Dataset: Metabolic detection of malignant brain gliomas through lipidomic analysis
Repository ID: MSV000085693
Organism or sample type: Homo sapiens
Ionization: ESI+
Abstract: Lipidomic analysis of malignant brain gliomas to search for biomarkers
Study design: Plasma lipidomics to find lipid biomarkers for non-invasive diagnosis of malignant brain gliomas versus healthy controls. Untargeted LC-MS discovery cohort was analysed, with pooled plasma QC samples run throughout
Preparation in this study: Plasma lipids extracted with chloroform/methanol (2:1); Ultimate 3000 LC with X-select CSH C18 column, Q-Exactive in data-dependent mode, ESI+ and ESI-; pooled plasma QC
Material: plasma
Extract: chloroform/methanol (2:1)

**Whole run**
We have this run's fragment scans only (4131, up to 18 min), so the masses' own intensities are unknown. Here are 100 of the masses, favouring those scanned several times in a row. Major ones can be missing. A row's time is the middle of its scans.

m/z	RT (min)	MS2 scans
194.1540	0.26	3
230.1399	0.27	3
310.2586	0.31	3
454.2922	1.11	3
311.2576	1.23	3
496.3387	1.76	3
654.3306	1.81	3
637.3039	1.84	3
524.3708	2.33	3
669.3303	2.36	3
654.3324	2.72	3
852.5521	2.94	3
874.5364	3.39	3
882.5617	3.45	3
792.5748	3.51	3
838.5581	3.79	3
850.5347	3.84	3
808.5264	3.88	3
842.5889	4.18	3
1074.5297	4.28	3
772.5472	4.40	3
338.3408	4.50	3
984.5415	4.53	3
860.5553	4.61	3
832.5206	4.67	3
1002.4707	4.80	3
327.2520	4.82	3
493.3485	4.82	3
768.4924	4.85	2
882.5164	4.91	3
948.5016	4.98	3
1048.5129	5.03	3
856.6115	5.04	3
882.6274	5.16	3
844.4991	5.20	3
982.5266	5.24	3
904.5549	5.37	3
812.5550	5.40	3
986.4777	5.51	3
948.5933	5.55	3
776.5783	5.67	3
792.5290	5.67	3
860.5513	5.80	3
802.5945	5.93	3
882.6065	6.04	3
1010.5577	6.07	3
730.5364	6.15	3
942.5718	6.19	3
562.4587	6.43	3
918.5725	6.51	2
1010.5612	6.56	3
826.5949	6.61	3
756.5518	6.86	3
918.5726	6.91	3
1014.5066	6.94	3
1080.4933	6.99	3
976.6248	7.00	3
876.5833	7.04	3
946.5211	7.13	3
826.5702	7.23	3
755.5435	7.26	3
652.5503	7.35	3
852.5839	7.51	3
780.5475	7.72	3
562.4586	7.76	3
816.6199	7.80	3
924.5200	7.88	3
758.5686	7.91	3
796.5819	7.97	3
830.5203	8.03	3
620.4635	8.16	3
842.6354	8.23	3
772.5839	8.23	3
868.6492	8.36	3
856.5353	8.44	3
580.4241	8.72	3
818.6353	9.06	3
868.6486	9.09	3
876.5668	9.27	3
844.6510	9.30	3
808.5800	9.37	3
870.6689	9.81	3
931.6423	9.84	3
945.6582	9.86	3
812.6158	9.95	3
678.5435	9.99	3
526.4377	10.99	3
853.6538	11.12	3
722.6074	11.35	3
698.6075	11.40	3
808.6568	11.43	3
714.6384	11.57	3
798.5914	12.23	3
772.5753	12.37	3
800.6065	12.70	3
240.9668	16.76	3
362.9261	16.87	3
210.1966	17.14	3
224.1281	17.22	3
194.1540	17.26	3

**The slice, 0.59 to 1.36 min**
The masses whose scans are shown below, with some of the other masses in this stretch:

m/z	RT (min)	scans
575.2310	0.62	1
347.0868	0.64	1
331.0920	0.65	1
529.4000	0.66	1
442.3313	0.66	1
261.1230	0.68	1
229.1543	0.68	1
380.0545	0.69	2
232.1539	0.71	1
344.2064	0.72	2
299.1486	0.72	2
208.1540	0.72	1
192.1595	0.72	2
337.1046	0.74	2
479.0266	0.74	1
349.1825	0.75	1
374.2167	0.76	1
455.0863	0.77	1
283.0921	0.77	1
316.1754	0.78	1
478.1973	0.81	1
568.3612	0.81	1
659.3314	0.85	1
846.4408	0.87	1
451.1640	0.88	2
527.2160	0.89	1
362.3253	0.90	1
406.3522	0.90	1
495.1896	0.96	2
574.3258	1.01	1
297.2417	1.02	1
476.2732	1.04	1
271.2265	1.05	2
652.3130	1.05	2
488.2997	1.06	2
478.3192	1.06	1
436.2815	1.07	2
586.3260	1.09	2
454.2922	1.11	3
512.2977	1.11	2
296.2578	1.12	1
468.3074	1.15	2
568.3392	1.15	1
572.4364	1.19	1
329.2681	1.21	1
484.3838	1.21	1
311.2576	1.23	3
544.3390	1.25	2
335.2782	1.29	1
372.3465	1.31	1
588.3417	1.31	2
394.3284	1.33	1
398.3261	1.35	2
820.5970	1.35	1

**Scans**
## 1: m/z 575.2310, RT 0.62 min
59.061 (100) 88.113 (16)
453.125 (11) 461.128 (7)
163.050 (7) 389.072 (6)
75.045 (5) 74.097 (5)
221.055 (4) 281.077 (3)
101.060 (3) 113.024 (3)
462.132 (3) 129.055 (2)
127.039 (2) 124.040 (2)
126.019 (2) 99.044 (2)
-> Low-mass fragments fit 88.113 C5H14N+, 59.061 C2H7N2+.

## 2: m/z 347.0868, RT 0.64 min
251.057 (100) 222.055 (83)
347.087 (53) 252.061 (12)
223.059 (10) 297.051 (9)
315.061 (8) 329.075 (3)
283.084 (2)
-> Tentatively COC(=O)c1c(C)nc(CO)c(C(=O)O)c1-c1ccccc1[N+](=O)[O-] or a related isomer (C16H14N2O7, [M+H]+). Class: Benzene and substituted derivatives.
Possible structures for C16H14N2O7 [M+H]+ (probability): 0.35 COC(=O)c1c(C)nc(CO)c(C(=O)O)c1-c1ccccc1[N+](=O)[O-] | 0.04 COC(=O)c1c(C)nc(CO)c(C(=O)O)c1-c1cccc([N+](=O)[O-])c1 (in silico) | 0.61 none of these
Peaks: m/z 347.087 precursor | m/z 315.061 C15H11N2O6+ (CH4O lost) | m/z 297.051 C15H9N2O5+ | m/z 251.057 C12H11O6+ (C4H4N2O lost) | m/z 222.055 C14H8NO2+ (C2H7NO5 lost)

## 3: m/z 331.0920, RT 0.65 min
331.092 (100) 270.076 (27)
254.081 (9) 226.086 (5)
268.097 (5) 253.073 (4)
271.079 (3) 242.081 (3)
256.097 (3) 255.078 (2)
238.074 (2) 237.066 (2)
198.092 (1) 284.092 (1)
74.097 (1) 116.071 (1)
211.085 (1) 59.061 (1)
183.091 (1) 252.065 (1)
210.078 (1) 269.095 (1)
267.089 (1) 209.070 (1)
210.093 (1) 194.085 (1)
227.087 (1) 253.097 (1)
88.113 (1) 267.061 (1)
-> [M+H]+ of C16H14N2O6, probably COC(=O)c1c(C)nc(C)c(C(=O)O)c1-c1ccccc1[N+](=O)[O-].
Possible structures for C16H14N2O6 [M+H]+ (probability): 0.73 COC(=O)c1c(C)nc(C)c(C(=O)O)c1-c1ccccc1[N+](=O)[O-] | 0.27 none of these
Peaks: m/z 331.092 precursor | m/z 270.076 C15H12NO4+ (CH3NO2 lost) | m/z 256.097 C15H14NO3+ (CHNO3 lost) | m/z 255.078 C14H11N2O3+ (C2H4O3 lost) | m/z 254.081 C15H12NO3+ (CH3NO3 lost) | m/z 253.073 C12H13O6+ (C4H2N2 lost) | m/z 242.081 C14H12NO3+ (C2H3NO3 lost) | m/z 237.066 C14H9N2O2+ (C2H6O4 lost) | m/z 226.086 C14H12NO2+ (C2H3NO4 lost) | m/z 198.092 C13H12NO+ (C3H3NO5 lost)

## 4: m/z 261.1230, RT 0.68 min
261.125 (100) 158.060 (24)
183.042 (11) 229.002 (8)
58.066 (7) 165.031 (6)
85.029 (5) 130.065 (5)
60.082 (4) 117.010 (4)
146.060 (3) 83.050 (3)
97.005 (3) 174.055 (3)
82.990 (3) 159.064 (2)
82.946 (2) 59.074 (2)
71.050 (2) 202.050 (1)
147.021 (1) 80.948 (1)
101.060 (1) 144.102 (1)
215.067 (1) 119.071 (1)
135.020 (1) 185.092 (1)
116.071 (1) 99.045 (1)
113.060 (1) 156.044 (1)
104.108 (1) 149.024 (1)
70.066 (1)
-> Best ion formula, uncertain: C14H17N2O3+. A better scan would help confirm this.
Peaks: m/z 261.125 precursor | m/z 202.050 C11H8NO3+ (C3H9N lost) | m/z 174.055 C10H8NO2+ (C4H9NO lost) | m/z 158.060 C10H8NO+ (C4H9NO2 lost) | m/z 146.060 C9H8NO+ (C5H9NO2 lost) | m/z 130.065 C9H8N+ (C5H9NO3 lost) | m/z 119.071 C5H11O3+ (C9H6N2 lost) | m/z 101.060 C5H9O2+ (C9H8N2O lost) | m/z 85.029 C4H5O2+ (C10H12N2O lost) | m/z 83.050 C5H7O+ (C9H10N2O2 lost) | m/z 71.050 C4H7O+ (C10H10N2O2 lost) | m/z 60.082 C3H10N+ | m/z 58.066 C3H8N+

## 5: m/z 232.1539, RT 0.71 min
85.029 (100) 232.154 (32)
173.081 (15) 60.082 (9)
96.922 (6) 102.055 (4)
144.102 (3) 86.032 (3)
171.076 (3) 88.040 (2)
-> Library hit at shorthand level: CAR 4:0 | C11H21NO4 | [M+H]+. Branching and the place of the chain on the backbone are not determined. Class: acylcarnitine.
Peaks: m/z 232.154 precursor | m/z 173.081 C8H13O4+ (C3H9N lost) | m/z 144.102 C7H14NO2+ (C4H8O2 lost) | m/z 85.029 C4H5O2+ (C7H17NO2 lost) | m/z 60.082 C3H10N+ (C8H12O4 lost)

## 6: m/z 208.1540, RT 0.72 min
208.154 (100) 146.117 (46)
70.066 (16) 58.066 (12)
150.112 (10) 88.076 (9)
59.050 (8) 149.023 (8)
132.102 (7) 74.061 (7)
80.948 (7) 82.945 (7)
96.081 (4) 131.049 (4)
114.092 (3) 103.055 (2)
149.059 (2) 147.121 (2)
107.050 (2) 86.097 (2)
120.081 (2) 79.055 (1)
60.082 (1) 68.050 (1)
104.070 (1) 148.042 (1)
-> Ion formula C9H22NO4+; adduct and structure open.
Possible structures for C9H22NO4 [M]+ (probability): 0.19 tris(2-hydroxyethyl)-(2-hydroxypropyl)azanium, CC(O)C[N+](CCO)(CCO)CCO | 0.81 none of these
Peaks: m/z 208.154 precursor | m/z 150.112 C6H16NO3+ (C3H6O lost) | m/z 146.117 C7H16NO2+ (C2H6O2 lost) | m/z 132.102 C6H14NO2+ (C3H8O2 lost) | m/z 114.092 C6H12NO+ | m/z 107.050 C7H7O+ | m/z 103.055 C8H7+ | m/z 96.081 C6H10N+ | m/z 88.076 C4H10NO+ (C5H12O3 lost) | m/z 74.061 C3H8NO+ (C6H14O3 lost) | m/z 70.066 C4H8N+ | m/z 59.050 C3H7O+ (C6H15NO3 lost) | m/z 58.066 C3H8N+ (C6H14O4 lost)

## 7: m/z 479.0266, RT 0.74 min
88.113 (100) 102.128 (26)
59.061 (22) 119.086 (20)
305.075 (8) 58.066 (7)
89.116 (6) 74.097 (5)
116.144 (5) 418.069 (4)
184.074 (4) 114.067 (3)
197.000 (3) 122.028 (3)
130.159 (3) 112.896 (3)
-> Low-mass fragments fit 119.086 C9H11+, 102.128 C6H16N+, 88.113 C5H14N+, 74.097 C4H12N+, 59.061 C2H7N2+, 58.066 C3H8N+.

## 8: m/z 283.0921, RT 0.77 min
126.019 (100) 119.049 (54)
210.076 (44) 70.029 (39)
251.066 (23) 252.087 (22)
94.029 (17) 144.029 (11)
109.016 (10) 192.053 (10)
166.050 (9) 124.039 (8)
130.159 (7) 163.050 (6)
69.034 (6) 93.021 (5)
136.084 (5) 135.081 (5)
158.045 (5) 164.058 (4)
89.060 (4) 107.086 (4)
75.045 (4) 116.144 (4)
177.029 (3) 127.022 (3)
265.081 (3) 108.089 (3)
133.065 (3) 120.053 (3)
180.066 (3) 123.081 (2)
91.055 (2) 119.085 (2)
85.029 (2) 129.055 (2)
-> Ion C12H15N2O6+, likely [M+H]+ of C12H14N2O6; structure open.
Peaks: m/z 251.066 C11H11N2O5+ (CH4O lost) | m/z 210.076 C10H12NO4+ (C2H3NO2 lost) | m/z 192.053 C9H8N2O3+• | m/z 166.050 C8H8NO3+ (C4H7NO3 lost) | m/z 163.050 C8H7N2O2+ (C4H8O4 lost) | m/z 158.045 C6H8NO4+ (C6H7NO2 lost) | m/z 144.029 C5H6NO4+ (C7H9NO2 lost) | m/z 135.081 C9H11O+ (C3H4N2O5 lost) | m/z 126.019 C5H4NO3+ (C7H11NO3 lost) | m/z 124.039 C6H6NO2+ (C6H9NO4 lost) | m/z 119.049 C8H7O+ (C4H8N2O5 lost) | m/z 109.016 C5H3NO2+• | m/z 94.029 C5H4NO+ (C7H11NO5 lost) | m/z 89.060 C4H9O2+ (C8H6N2O4 lost) | m/z 70.029 C3H4NO+ | m/z 69.034 C4H5O+

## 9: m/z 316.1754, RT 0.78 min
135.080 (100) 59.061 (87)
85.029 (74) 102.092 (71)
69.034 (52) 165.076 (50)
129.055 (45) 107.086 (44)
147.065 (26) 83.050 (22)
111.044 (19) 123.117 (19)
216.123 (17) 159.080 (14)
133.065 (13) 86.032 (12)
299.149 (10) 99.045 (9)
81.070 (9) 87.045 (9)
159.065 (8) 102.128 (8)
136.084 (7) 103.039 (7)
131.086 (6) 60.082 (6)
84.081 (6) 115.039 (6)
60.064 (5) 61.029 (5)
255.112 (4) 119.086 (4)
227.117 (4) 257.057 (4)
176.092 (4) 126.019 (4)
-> Fragments are those of a acylcarnitine. Mass fits CAR 8:2;O2, C15H25NO6, as [M+H]+. The places of the oxygens and of any double bond are not determined.
Peaks: m/z 299.149 C15H23O6+ (NH3 lost) | m/z 216.123 C10H18NO4+ (C5H8O2 lost) | m/z 165.076 C6H13O5+ (C9H13NO lost) | m/z 159.080 C11H11O+ | m/z 159.065 C7H11O4+ (C8H15NO2 lost) | m/z 147.065 C6H11O4+ (C9H15NO2 lost) | m/z 135.080 C9H11O+ (C6H15NO5 lost) | m/z 133.065 C9H9O+ | m/z 131.086 C10H11+ | m/z 129.055 C6H9O3+ (C9H17NO3 lost) | m/z 123.117 C9H15+ (C6H11NO6 lost) | m/z 119.086 C9H11+ (C6H15NO6 lost) | m/z 115.039 C5H7O3+ | m/z 111.044 C6H7O2+ | m/z 107.086 C8H11+ | m/z 103.039 C4H7O3+ | m/z 102.128 C6H16N+ | m/z 102.092 C5H12NO+ | m/z 99.045 C5H7O2+ | m/z 87.045 C4H7O2+ | m/z 85.029 C4H5O2+ | m/z 84.081 C5H10N+ | m/z 83.050 C5H7O+ | m/z 81.070 C6H9+ | m/z 69.034 C4H5O+ | m/z 61.029 C2H5O2+ | m/z 60.082 C3H10N+

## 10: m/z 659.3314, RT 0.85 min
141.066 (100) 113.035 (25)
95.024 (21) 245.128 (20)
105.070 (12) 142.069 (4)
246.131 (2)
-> Low-mass fragments fit 141.066 C6H9N2O2+, 113.035 C4H5N2O2+, 105.070 C8H9+, 95.024 C4H3N2O+.

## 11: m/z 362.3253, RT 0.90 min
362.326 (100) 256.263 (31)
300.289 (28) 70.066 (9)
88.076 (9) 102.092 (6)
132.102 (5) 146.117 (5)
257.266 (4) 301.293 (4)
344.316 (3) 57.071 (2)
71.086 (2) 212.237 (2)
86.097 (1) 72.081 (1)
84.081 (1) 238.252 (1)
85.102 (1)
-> Ion formula C20H44NO4+; adduct and structure open. Class: Organonitrogen compounds.
Peaks: m/z 362.326 precursor | m/z 344.316 C20H42NO3+ (H2O lost) | m/z 300.289 C18H38NO2+ (C2H6O2 lost) | m/z 256.263 C16H34NO+ (C4H10O3 lost) | m/z 212.237 C14H30N+ (C6H14O4 lost) | m/z 146.117 C7H16NO2+ | m/z 132.102 C6H14NO2+ | m/z 102.092 C5H12NO+ | m/z 88.076 C4H10NO+ | m/z 86.097 C5H12N+ | m/z 71.086 C5H11+ | m/z 70.066 C4H8N+ | m/z 57.071 C4H9+

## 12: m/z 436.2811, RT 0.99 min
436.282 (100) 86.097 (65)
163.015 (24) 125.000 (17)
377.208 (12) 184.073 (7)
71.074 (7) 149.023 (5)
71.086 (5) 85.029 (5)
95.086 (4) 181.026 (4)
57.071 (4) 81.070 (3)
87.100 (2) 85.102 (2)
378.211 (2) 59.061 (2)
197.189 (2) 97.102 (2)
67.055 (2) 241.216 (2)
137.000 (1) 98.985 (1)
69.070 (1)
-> Ion formula C21H43NO6P+; adduct and structure open. This ion alone may not settle the call.
Peaks: m/z 436.282 precursor | m/z 377.208 C18H34O6P+ (C3H9N lost) | m/z 181.026 C5H10O5P+ | m/z 163.015 C5H8O4P+ | m/z 149.023 C8H5O3+ | m/z 125.000 C2H6O4P+ | m/z 95.086 C7H11+ | m/z 86.097 C5H12N+ | m/z 85.029 C4H5O2+ | m/z 71.086 C5H11+ | m/z 57.071 C4H9+

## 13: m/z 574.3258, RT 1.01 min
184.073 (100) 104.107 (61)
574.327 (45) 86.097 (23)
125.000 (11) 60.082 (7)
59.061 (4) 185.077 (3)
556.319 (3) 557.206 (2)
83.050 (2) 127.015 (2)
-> Ion formula C26H54ClNO8P+; adduct and structure open. Class: Glycerophospholipids.
Possible structures for C26H54ClNO8P [M]+ (probability): 0.14 CCCCCCCCC(O)C(Cl)CCCCCCCC(=O)OC(CO)CO[P+]([O-])(O)OCC[N+](C)(C)C | 0.86 none of these
Peaks: m/z 574.327 precursor | m/z 104.107 C5H14NO+ | m/z 86.097 C5H12N+ | m/z 60.082 C3H10N+

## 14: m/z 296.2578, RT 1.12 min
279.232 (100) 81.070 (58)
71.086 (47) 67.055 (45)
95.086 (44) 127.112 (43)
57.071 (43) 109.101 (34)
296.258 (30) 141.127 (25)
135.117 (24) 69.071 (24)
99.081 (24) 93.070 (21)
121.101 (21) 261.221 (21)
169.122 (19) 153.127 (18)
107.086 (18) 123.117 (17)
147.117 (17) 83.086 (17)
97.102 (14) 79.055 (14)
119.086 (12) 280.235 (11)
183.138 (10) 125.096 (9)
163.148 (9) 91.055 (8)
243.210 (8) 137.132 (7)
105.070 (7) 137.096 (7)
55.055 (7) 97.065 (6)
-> Ion formula C18H34NO2+; adduct and structure open.
Peaks: m/z 296.258 precursor | m/z 279.232 C18H31O2+ (NH3 lost) | m/z 261.221 C18H29O+ (H2O + NH3 lost) | m/z 243.210 C18H27+ (2 H2O + NH3 lost) | m/z 183.138 C11H19O2+ (C7H15N lost) | m/z 169.122 C10H17O2+ (C8H17N lost) | m/z 163.148 C12H19+ (C6H15NO2 lost) | m/z 153.127 C10H17O+ (C8H17NO lost) | m/z 147.117 C11H15+ | m/z 141.127 C9H17O+ (C9H17NO lost) | m/z 137.132 C10H17+ (C8H17NO2 lost) | m/z 137.096 C9H13O+ (C9H21NO lost) | m/z 135.117 C10H15+ (C8H19NO2 lost) | m/z 127.112 C8H15O+ (C10H19NO lost) | m/z 125.096 C8H13O+ (C10H21NO lost) | m/z 123.117 C9H15+ (C9H19NO2 lost) | m/z 121.101 C9H13+ (C9H21NO2 lost) | m/z 119.086 C9H11+ | m/z 109.101 C8H13+ (C10H21NO2 lost) | m/z 107.086 C8H11+ (C10H23NO2 lost) | m/z 105.070 C8H9+ | m/z 99.081 C6H11O+ (C12H23NO lost) | m/z 97.102 C7H13+ (C11H21NO2 lost) | m/z 97.065 C6H9O+ (C12H25NO lost) | m/z 95.086 C7H11+ | m/z 93.070 C7H9+ | m/z 91.055 C7H7+ | m/z 83.086 C6H11+ | m/z 81.070 C6H9+ | m/z 79.055 C6H7+ | m/z 71.086 C5H11+ | m/z 69.071 C5H9+ | m/z 67.055 C5H7+ | m/z 57.071 C4H9+ | m/z 55.055 C4H7+

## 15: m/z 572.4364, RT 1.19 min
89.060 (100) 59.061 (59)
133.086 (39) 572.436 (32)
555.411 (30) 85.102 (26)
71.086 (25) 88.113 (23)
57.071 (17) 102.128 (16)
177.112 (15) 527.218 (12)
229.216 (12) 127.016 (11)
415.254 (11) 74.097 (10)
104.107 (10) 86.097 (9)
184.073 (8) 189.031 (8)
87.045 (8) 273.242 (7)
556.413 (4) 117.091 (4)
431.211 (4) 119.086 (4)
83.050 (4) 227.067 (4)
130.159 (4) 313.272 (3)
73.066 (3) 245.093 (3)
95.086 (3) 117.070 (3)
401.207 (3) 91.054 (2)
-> Ion formula C28H62NO10+; adduct and structure open. Class: Organooxygen compounds.
Peaks: m/z 572.436 precursor | m/z 555.411 C28H59O10+ (NH3 lost) | m/z 415.254 C18H39O10+ (C10H23N lost) | m/z 273.242 C16H33O3+ | m/z 229.216 C14H29O2+ | m/z 177.112 C8H17O4+ | m/z 133.086 C6H13O3+ | m/z 89.060 C4H9O2+ | m/z 87.045 C4H7O2+ | m/z 85.102 C6H13+ | m/z 71.086 C5H11+ | m/z 57.071 C4H9+

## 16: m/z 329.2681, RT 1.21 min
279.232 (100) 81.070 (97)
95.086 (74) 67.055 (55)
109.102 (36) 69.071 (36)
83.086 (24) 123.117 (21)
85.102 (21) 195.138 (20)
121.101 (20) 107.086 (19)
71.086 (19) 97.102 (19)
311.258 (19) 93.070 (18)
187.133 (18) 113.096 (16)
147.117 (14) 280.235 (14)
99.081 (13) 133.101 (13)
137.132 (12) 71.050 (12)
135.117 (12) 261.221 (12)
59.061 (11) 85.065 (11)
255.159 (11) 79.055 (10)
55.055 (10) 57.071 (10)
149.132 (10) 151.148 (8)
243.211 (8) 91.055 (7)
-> Ion C19H37O4+, likely [M+H]+ of C19H36O4; structure open.
Peaks: m/z 311.258 C19H35O3+ (H2O lost) | m/z 279.232 C18H31O2+ | m/z 261.221 C18H29O+ | m/z 243.211 C18H27+ | m/z 187.133 C10H19O3+ (C9H18O lost) | m/z 151.148 C11H19+ (C8H18O4 lost) | m/z 149.132 C11H17+ | m/z 147.117 C11H15+ | m/z 137.132 C10H17+ (C9H20O4 lost) | m/z 135.117 C10H15+ | m/z 133.101 C10H13+ | m/z 123.117 C9H15+ | m/z 121.101 C9H13+ | m/z 113.096 C7H13O+ | m/z 109.102 C8H13+ | m/z 107.086 C8H11+ | m/z 99.081 C6H11O+ | m/z 97.102 C7H13+ | m/z 95.086 C7H11+ | m/z 93.070 C7H9+ | m/z 91.055 C7H7+ | m/z 85.102 C6H13+ | m/z 85.065 C5H9O+ | m/z 83.086 C6H11+ | m/z 81.070 C6H9+ | m/z 79.055 C6H7+ | m/z 71.086 C5H11+ | m/z 71.050 C4H7O+ | m/z 69.071 C5H9+ | m/z 67.055 C5H7+ | m/z 57.071 C4H9+ | m/z 55.055 C4H7+

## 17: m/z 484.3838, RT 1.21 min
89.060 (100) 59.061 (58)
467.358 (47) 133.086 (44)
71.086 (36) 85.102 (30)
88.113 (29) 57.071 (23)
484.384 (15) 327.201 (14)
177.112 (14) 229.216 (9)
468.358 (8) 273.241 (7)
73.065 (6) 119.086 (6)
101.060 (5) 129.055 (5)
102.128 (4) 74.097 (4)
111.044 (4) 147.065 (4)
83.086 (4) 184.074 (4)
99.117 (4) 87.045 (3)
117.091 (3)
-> Ion formula C24H54NO8+; adduct and structure open. Class: Organooxygen compounds.
Peaks: m/z 484.384 precursor | m/z 468.358 C23H50NO8+ (CH4 lost) | m/z 467.358 C24H51O8+ (NH3 lost) | m/z 327.201 C14H31O8+ (C10H23N lost) | m/z 229.216 C14H29O2+ | m/z 177.112 C8H17O4+ | m/z 147.065 C6H11O4+ | m/z 133.086 C6H13O3+ | m/z 129.055 C6H9O3+ | m/z 119.086 C9H11+ | m/z 111.044 C6H7O2+ | m/z 101.060 C5H9O2+ | m/z 89.060 C4H9O2+ | m/z 85.102 C6H13+ | m/z 83.086 C6H11+ | m/z 73.065 C4H9O+ | m/z 71.086 C5H11+ | m/z 57.071 C4H9+

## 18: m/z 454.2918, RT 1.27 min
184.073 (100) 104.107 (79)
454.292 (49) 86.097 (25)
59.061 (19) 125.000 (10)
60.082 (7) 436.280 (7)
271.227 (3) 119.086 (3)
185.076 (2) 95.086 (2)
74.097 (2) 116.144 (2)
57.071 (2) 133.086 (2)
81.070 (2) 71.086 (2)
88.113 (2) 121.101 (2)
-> Fragments are those of a lysophosphatidylcholine. Mass fits LPC 13:0, C21H44NO7P, as [M+H]+. Branching and the place of the chain on the backbone are not determined.
Peaks: m/z 454.292 precursor | m/z 125.000 C2H6O4P+ | m/z 104.107 C5H14NO+ | m/z 86.097 C5H12N+ | m/z 60.082 C3H10N+

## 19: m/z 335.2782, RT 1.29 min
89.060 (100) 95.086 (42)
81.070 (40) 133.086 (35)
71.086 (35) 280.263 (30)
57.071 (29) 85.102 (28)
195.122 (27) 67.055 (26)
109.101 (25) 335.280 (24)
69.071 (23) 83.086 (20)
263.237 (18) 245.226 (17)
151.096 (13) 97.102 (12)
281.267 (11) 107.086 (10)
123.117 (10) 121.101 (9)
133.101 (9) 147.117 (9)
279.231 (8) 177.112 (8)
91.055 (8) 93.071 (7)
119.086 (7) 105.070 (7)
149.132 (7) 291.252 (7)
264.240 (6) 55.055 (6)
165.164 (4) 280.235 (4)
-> Ion C18H39O5+, likely [M+H]+ of C18H38O5; structure open.
Possible structures for C18H38O5 [M+H]+ (probability): 0.22 2-[2-[2-(2-decoxyethoxy)ethoxy]ethoxy]ethanol, CCCCCCCCCCOCCOCCOCCOCCO | 0.78 none of these
Peaks: m/z 335.280 precursor | m/z 291.252 C16H35O4+ (C2H4O lost) | m/z 263.237 C18H31O+ | m/z 245.226 C18H29+ | m/z 195.122 C8H19O5+ (C10H20 lost) | m/z 151.096 C6H15O4+ (C12H24O lost) | m/z 149.132 C11H17+ | m/z 147.117 C11H15+ | m/z 133.101 C10H13+ | m/z 123.117 C9H15+ | m/z 121.101 C9H13+ | m/z 119.086 C9H11+ | m/z 109.101 C8H13+ | m/z 107.086 C8H11+ | m/z 105.070 C8H9+ | m/z 97.102 C7H13+ | m/z 95.086 C7H11+ | m/z 93.071 C7H9+ | m/z 91.055 C7H7+ | m/z 85.102 C6H13+ | m/z 83.086 C6H11+ | m/z 81.070 C6H9+ | m/z 71.086 C5H11+ | m/z 69.071 C5H9+ | m/z 67.055 C5H7+ | m/z 57.071 C4H9+ | m/z 55.055 C4H7+

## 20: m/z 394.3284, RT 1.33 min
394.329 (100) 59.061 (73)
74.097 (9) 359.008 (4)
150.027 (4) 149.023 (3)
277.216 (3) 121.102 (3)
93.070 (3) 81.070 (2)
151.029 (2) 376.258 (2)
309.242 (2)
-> Ion formula C22H45NNaO3+; adduct and structure open. This ion alone may not settle the call.

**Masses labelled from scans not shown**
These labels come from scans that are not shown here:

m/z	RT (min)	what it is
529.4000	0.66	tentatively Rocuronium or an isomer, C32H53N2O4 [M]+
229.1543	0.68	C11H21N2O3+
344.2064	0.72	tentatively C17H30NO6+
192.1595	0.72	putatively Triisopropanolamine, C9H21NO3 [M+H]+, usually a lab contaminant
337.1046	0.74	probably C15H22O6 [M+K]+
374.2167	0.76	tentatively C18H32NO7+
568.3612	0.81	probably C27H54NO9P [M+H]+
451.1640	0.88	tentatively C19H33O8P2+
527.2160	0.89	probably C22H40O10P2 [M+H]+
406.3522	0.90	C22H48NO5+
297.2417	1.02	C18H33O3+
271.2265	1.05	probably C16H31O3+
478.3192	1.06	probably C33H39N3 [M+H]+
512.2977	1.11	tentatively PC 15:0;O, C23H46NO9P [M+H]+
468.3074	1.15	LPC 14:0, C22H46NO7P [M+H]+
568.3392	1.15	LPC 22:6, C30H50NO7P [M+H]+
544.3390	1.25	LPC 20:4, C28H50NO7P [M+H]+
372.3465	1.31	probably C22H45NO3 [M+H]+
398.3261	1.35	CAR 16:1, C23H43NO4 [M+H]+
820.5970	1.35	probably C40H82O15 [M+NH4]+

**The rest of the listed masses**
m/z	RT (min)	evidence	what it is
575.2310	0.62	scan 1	unknown
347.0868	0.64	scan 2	tentatively COC(=O)c1c(C)nc(CO)c(C(=O)O)c1-c1ccccc1[N+](=O)[O-] or an isomer, C16H14N2O7 [M+H]+
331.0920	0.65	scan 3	likely COC(=O)c1c(C)nc(C)c(C(=O)O)c1-c1ccccc1[N+](=O)[O-], C16H14N2O6 [M+H]+
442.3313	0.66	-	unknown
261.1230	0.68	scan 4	tentatively C14H17N2O3+
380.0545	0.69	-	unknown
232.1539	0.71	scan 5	putatively CAR 4:0, C11H21NO4 [M+H]+
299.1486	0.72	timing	probably [M+H-NH3]+ of the molecule that gives 316.1754 (CAR 8:2;O2)
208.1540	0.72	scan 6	C9H22NO4+
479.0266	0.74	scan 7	unknown
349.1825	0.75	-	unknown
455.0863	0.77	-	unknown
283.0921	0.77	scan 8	probably C12H14N2O6 [M+H]+
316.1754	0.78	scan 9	CAR 8:2;O2, C15H25NO6 [M+H]+
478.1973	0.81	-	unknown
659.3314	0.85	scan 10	unknown
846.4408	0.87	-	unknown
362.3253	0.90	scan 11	C20H44NO4+
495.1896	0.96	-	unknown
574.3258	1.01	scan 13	C26H54ClNO8P+
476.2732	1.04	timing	probably [M+Na]+ of the molecule that gives 454.2922 (LPC 13:0)
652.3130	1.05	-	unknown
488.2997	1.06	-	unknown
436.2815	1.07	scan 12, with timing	probably [M+H-H2O]+ of the molecule that gives 454.2922 (LPC 13:0)
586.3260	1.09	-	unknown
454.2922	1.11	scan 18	LPC 13:0, C21H44NO7P [M+H]+
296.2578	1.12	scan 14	C18H34NO2+
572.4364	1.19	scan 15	C28H62NO10+
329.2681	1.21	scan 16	probably C19H36O4 [M+H]+
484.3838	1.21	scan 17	C24H54NO8+
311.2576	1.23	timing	probably [M+H-H2O]+ of the molecule that gives 329.2681 (C19H36O4)
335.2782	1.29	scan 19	probably C18H38O5 [M+H]+
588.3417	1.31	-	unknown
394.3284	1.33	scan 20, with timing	probably [M+Na]+ of the molecule that gives 372.3465 (C22H45NO3)

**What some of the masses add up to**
- At 0.78 min, 2 masses probably come from one molecule, CAR 8:2;O2 (C15H25NO6): 316.1754 [M+H]+ and 299.1486 [M+H-NH3]+.
- At 1.11 min, 3 masses probably come from one molecule, LPC 13:0 (C21H44NO7P): 454.2922 [M+H]+, 476.2732 [M+Na]+ and 436.2815 [M+H-H2O]+.
- At 1.21 min, 2 masses probably come from one molecule, C19H36O4: 329.2681 [M+H]+ and 311.2576 [M+H-H2O]+.
- At 1.31 min, 2 masses probably come from one molecule, C22H45NO3: 372.3465 [M+H]+ and 394.3284 [M+Na]+.